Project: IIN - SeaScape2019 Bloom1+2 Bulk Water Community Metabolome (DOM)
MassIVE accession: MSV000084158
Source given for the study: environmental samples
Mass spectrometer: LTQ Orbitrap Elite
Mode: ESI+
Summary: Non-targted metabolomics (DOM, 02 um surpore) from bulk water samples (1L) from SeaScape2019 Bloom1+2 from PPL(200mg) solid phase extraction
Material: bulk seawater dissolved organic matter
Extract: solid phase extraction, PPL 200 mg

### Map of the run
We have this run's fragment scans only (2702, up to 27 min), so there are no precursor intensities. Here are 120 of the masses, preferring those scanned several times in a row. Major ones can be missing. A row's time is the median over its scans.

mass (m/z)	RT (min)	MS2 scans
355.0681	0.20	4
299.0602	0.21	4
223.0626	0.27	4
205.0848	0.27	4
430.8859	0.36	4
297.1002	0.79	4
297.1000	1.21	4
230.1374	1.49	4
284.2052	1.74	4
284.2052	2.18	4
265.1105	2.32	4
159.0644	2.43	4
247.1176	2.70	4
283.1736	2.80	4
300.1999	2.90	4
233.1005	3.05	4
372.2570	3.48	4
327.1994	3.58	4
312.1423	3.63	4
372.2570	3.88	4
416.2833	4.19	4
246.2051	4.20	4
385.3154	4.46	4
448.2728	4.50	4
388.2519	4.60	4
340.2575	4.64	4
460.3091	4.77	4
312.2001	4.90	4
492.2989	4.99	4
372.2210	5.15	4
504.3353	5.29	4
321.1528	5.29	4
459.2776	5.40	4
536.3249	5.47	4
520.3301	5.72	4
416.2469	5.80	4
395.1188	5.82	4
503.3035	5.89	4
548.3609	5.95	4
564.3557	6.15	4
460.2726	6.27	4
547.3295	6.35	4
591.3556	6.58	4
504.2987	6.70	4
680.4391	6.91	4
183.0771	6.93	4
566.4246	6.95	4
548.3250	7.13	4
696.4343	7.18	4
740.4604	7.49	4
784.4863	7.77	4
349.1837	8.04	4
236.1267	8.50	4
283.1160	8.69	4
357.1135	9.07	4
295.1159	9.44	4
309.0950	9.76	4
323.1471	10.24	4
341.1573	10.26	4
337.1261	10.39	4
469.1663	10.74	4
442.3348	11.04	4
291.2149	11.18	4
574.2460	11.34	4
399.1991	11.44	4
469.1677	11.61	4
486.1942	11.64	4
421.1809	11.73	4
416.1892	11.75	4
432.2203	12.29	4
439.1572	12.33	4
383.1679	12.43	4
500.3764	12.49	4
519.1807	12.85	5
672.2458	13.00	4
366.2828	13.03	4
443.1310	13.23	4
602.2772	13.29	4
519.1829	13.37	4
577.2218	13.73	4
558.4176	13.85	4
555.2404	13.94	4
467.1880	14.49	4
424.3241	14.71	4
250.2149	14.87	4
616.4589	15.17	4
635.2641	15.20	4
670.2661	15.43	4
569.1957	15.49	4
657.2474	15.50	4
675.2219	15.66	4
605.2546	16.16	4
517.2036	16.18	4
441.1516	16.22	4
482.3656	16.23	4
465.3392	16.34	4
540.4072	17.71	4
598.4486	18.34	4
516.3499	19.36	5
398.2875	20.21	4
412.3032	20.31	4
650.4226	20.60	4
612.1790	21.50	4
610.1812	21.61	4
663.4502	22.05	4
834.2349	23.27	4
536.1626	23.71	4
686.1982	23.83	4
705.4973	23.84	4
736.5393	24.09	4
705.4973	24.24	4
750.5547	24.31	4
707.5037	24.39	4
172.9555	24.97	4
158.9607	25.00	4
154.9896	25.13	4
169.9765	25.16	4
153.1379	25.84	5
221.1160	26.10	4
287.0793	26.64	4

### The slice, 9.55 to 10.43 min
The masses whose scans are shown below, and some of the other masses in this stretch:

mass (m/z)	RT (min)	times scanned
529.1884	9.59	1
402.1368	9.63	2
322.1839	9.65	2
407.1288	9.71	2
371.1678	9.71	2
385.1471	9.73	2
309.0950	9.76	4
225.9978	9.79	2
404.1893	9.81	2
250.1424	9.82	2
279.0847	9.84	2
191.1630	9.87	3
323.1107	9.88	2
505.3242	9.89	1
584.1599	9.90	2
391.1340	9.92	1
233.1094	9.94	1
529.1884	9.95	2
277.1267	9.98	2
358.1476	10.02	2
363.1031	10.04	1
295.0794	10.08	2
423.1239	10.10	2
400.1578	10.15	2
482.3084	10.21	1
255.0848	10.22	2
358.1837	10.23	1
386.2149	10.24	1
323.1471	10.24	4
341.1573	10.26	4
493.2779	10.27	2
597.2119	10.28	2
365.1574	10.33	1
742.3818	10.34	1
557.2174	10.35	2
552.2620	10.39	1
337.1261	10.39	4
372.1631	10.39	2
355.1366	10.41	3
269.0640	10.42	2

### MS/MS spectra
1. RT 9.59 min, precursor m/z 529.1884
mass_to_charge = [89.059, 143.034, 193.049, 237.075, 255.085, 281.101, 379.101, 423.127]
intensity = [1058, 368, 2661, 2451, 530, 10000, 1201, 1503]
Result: Fragments: 423.127 C20H23O10+, 281.101 C14H17O6+, 237.075 C12H13O5+, 193.049 C10H9O4+. Best ion formula, uncertain: C24H33O13+. Confidence 0.80.

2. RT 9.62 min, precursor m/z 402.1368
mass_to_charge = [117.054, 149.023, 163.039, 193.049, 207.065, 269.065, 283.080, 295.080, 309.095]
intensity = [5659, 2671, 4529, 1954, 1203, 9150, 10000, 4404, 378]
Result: Fragments: 283.080 C13H15O7+, 269.065 C12H13O7+. Likely formula C17H20O10 ([M+NH4]+, ion C17H24NO10+). Confidence 0.99.

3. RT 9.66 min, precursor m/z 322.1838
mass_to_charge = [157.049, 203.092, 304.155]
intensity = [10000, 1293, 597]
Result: Likely formula C14H24O7 ([M+NH4]+, ion C14H28NO7+). A better scan would help confirm this. Confidence 0.89.

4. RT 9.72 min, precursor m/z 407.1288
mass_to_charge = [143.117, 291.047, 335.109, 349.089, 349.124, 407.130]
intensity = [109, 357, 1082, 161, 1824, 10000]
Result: Assigned product ions: 349.124 C16H22NaO7+, 335.109 C15H20NaO7+. Best ion formula, uncertain: C18H24NaO9+. Confidence 0.69.

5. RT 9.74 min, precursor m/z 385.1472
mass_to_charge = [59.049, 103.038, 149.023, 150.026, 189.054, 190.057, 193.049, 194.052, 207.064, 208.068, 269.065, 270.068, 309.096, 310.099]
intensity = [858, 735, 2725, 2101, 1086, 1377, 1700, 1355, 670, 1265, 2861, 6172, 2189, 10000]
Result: Best ion formula, uncertain: C18H25O9+. A better scan would help confirm this. Much of the strong signal is not assigned to this ion.

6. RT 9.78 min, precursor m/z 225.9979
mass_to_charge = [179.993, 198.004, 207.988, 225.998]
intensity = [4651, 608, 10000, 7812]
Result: Neutral losses: H2O to 207.988, CH2O2 to 179.993. Assigned ions: 207.988 C9H6NOS2+, 179.993 C8H6NS2+. Likely 2-(1,3-benzothiazol-2-ylsulfanyl)acetic acid, O=C(O)CSc1nc2ccccc2s1 (C9H7NO2S2, [M+H]+). Confidence 0.79. Class: Benzothiazoles.
Structure candidates for C9H7NO2S2 [M+H]+, most likely first: 2-(1,3-benzothiazol-2-ylsulfanyl)acetic acid, O=C(O)CSc1nc2ccccc2s1, p=79%; other, p=21%

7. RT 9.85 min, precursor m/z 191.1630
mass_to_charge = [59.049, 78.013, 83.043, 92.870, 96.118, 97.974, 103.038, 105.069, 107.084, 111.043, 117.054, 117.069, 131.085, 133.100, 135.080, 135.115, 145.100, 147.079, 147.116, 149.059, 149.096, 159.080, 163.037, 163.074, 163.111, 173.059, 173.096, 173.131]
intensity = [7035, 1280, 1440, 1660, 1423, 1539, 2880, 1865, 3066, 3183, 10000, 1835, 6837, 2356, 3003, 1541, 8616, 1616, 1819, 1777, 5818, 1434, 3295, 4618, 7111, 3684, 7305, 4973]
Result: Best ion formula, uncertain: C10H23O3+. A better scan would help confirm this.

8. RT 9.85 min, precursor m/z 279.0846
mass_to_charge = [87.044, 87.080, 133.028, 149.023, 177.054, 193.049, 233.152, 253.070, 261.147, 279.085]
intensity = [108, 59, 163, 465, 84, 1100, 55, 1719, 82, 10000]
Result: Best ion formula, uncertain: C14H15O6+. Confidence 0.53.

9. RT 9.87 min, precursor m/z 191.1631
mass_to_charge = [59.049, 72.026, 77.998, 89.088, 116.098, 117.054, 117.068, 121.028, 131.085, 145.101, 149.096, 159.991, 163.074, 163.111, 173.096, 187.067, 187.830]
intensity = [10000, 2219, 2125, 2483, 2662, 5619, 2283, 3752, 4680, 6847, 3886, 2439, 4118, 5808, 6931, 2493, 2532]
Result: Best ion formula, uncertain: C10H23O3+. A better scan would help confirm this.

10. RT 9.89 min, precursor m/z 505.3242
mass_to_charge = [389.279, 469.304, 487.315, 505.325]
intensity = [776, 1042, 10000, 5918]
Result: Assigned ions: 487.315 C28H43N2O5+, 469.304 C28H41N2O4+, 389.279 C23H37N2O3+. Likely formula C28H44N2O6 ([M+H]+, ion C28H45N2O6+). Confidence 0.91.

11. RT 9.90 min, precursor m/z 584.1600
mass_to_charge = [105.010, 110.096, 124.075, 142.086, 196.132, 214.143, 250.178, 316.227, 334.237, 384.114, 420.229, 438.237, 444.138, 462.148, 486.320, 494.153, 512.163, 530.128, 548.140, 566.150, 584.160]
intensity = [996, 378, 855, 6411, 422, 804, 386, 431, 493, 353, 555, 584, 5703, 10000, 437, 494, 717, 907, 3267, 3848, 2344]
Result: Neutral losses: H2O to 566.150, 2 H2O to 548.140. Small ions: 142.086 C7H12NO2+, 124.075 C7H10NO+. No confident formula. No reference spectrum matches.

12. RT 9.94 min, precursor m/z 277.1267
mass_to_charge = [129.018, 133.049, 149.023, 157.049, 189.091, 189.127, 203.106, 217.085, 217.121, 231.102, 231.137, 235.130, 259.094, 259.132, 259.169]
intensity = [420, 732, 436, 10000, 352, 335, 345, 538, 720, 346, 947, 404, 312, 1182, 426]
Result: Assigned product ions: 157.049 C7H9O4+, 149.023 C8H5O3+, 133.049 C5H9O4+. Likely Triethyl citrate, CCOC(=O)CC(O)(CC(=O)OCC)C(=O)OCC or a close isomer (C12H20O7, [M+H]+). Confidence 0.78.
Structure candidates for C12H20O7 [M+H]+, most likely first: Triethyl citrate, CCOC(=O)CC(O)(CC(=O)OCC)C(=O)OCC, p=45%; diethyl 3-hydroxy-3-(2-methoxyacetyl)pentanedioate, CCOC(=O)CC(O)(CC(=O)OCC)C(=O)COC, p=3%; other, p=52%

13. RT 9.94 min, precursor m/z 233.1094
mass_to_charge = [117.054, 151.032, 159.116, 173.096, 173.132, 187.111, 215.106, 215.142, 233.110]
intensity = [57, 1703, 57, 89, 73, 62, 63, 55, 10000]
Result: Fragment formulas: 173.132 C13H17+, 151.032 C7H7N2S+. Likely formula C13H16N2S ([M+H]+, ion C13H17N2S+). Confidence 0.96.
Structure candidates for C13H16N2S [M+H]+, most likely first: N-Cyclohexyl-1,3-benzothiazol-2-amine, c1ccc2sc(NC3CCCCC3)nc2c1, p=33%; other, p=67%

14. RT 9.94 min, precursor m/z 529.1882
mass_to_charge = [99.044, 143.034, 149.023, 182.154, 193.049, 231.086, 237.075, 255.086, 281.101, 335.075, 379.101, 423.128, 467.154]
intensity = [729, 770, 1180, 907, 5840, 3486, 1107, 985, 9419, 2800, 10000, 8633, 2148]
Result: Fragments: 423.128 C20H23O10+, 379.101 C18H19O9+, 281.101 C14H17O6+. Best ion formula, uncertain: C24H33O13+. Confidence 0.80.

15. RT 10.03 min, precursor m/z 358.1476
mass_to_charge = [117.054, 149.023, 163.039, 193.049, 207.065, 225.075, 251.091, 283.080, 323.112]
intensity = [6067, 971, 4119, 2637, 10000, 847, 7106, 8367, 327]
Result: Likely formula C16H20O8 ([M+NH4]+, ion C16H24NO8+). Confidence 0.96. Class: Benzene and substituted derivatives.

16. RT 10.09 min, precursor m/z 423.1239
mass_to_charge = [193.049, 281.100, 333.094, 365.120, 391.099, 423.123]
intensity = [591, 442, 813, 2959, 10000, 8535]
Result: Neutral losses: CH4O to 391.099. Likely formula C18H24O10 ([M+Na]+, ion C18H24NaO10+). Confidence 0.84. Class: Benzene and substituted derivatives.
Structure candidates for C18H24O10 [M+Na]+, most likely first: COC(=O)C1=C(O)C(C(=O)OC)C2(O)C(C(=O)OC)C(C)CC1C2C(=O)OC, p=25%; other, p=75%

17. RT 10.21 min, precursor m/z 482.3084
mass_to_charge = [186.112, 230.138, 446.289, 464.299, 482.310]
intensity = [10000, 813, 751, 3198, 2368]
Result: Fragments: 464.299 C26H42NO6+, 446.289 C26H40NO5+, 230.138 C11H20NO4+, 186.112 C9H16NO3+. Ion formula C26H44NO7+; adduct and structure open. Confidence 0.99.

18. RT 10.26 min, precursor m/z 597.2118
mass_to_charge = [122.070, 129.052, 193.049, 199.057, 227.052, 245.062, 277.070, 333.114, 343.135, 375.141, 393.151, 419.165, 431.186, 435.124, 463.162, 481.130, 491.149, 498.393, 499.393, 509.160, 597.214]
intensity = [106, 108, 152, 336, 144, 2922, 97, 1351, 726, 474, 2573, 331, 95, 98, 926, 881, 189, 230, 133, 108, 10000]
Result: Fragments: 481.130 C20H26NaO12+, 393.151 C18H26NaO8+, 375.141 C18H24NaO7+, 343.135 C14H24NaO8+, 333.114 C12H22NaO9+, 245.062 C8H14NaO7+. Likely formula C26H38O14 ([M+Na]+, ion C26H38NaO14+). Confidence 0.96.

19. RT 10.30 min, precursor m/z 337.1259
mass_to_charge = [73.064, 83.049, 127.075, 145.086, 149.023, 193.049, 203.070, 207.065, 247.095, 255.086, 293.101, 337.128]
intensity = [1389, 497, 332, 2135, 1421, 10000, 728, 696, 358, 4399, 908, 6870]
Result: Assigned ions: 255.086 C12H15O6+, 193.049 C10H9O4+. Best ion formula, uncertain: C17H21O7+. Confidence 0.71.

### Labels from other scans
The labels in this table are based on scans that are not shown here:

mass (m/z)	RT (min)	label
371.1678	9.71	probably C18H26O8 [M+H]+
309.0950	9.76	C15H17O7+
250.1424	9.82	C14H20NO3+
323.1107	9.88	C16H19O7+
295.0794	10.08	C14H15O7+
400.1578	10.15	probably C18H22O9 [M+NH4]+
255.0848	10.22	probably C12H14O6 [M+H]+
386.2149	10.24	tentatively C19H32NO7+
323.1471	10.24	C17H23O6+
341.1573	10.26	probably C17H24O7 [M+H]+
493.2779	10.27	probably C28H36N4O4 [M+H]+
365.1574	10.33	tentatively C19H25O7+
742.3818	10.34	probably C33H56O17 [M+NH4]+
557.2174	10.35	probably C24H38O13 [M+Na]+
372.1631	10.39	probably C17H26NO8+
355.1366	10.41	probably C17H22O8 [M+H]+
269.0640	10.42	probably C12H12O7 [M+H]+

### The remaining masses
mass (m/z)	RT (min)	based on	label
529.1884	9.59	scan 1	tentatively C24H33O13+
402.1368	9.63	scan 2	probably C17H20O10 [M+NH4]+
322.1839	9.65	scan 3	probably C14H24O7 [M+NH4]+
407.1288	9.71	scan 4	tentatively C18H24NaO9+
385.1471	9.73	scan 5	tentatively C18H25O9+ (the spectrum may be mixed)
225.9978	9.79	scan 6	likely 2-(1,3-benzothiazol-2-ylsulfanyl)acetic acid, C9H7NO2S2 [M+H]+, usually a lab contaminant
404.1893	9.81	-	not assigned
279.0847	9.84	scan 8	tentatively C14H15O6+
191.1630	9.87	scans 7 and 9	tentatively C10H23O3+
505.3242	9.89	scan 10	probably C28H44N2O6 [M+H]+
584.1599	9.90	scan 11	not assigned
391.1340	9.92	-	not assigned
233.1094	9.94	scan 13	probably C13H16N2S [M+H]+
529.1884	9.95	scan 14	tentatively C24H33O13+
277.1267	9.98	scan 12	likely Triethyl citrate or an isomer, C12H20O7 [M+H]+, usually a lab contaminant
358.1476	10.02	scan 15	probably C16H20O8 [M+NH4]+
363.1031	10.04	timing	probably [M+Na]+ of the molecule that gives 358.1476 (C16H20O8)
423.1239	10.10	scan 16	probably C18H24O10 [M+Na]+
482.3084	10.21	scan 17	C26H44NO7+
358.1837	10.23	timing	probably [M+NH4]+ of the molecule that gives 341.1573 (C17H24O7)
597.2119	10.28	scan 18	probably C26H38O14 [M+Na]+
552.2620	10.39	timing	probably [M+NH4]+ of the molecule that gives 557.2174 (C24H38O13)
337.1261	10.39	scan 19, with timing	probably [M+H-H2O]+ of the molecule that gives 355.1366 (C17H22O8)

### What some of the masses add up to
- At 10.02 min, 2 masses probably come from one molecule, C16H20O8: 358.1476 [M+NH4]+ and 363.1031 [M+Na]+.
- At 10.26 min, 2 masses probably come from one molecule, C17H24O7: 341.1573 [M+H]+ and 358.1837 [M+NH4]+.
- At 10.35 min, 2 masses probably come from one molecule, C24H38O13: 557.2174 [M+Na]+ and 552.2620 [M+NH4]+.
- At 10.41 min, 2 masses probably come from one molecule, C17H22O8: 355.1366 [M+H]+ and 337.1261 [M+H-H2O]+.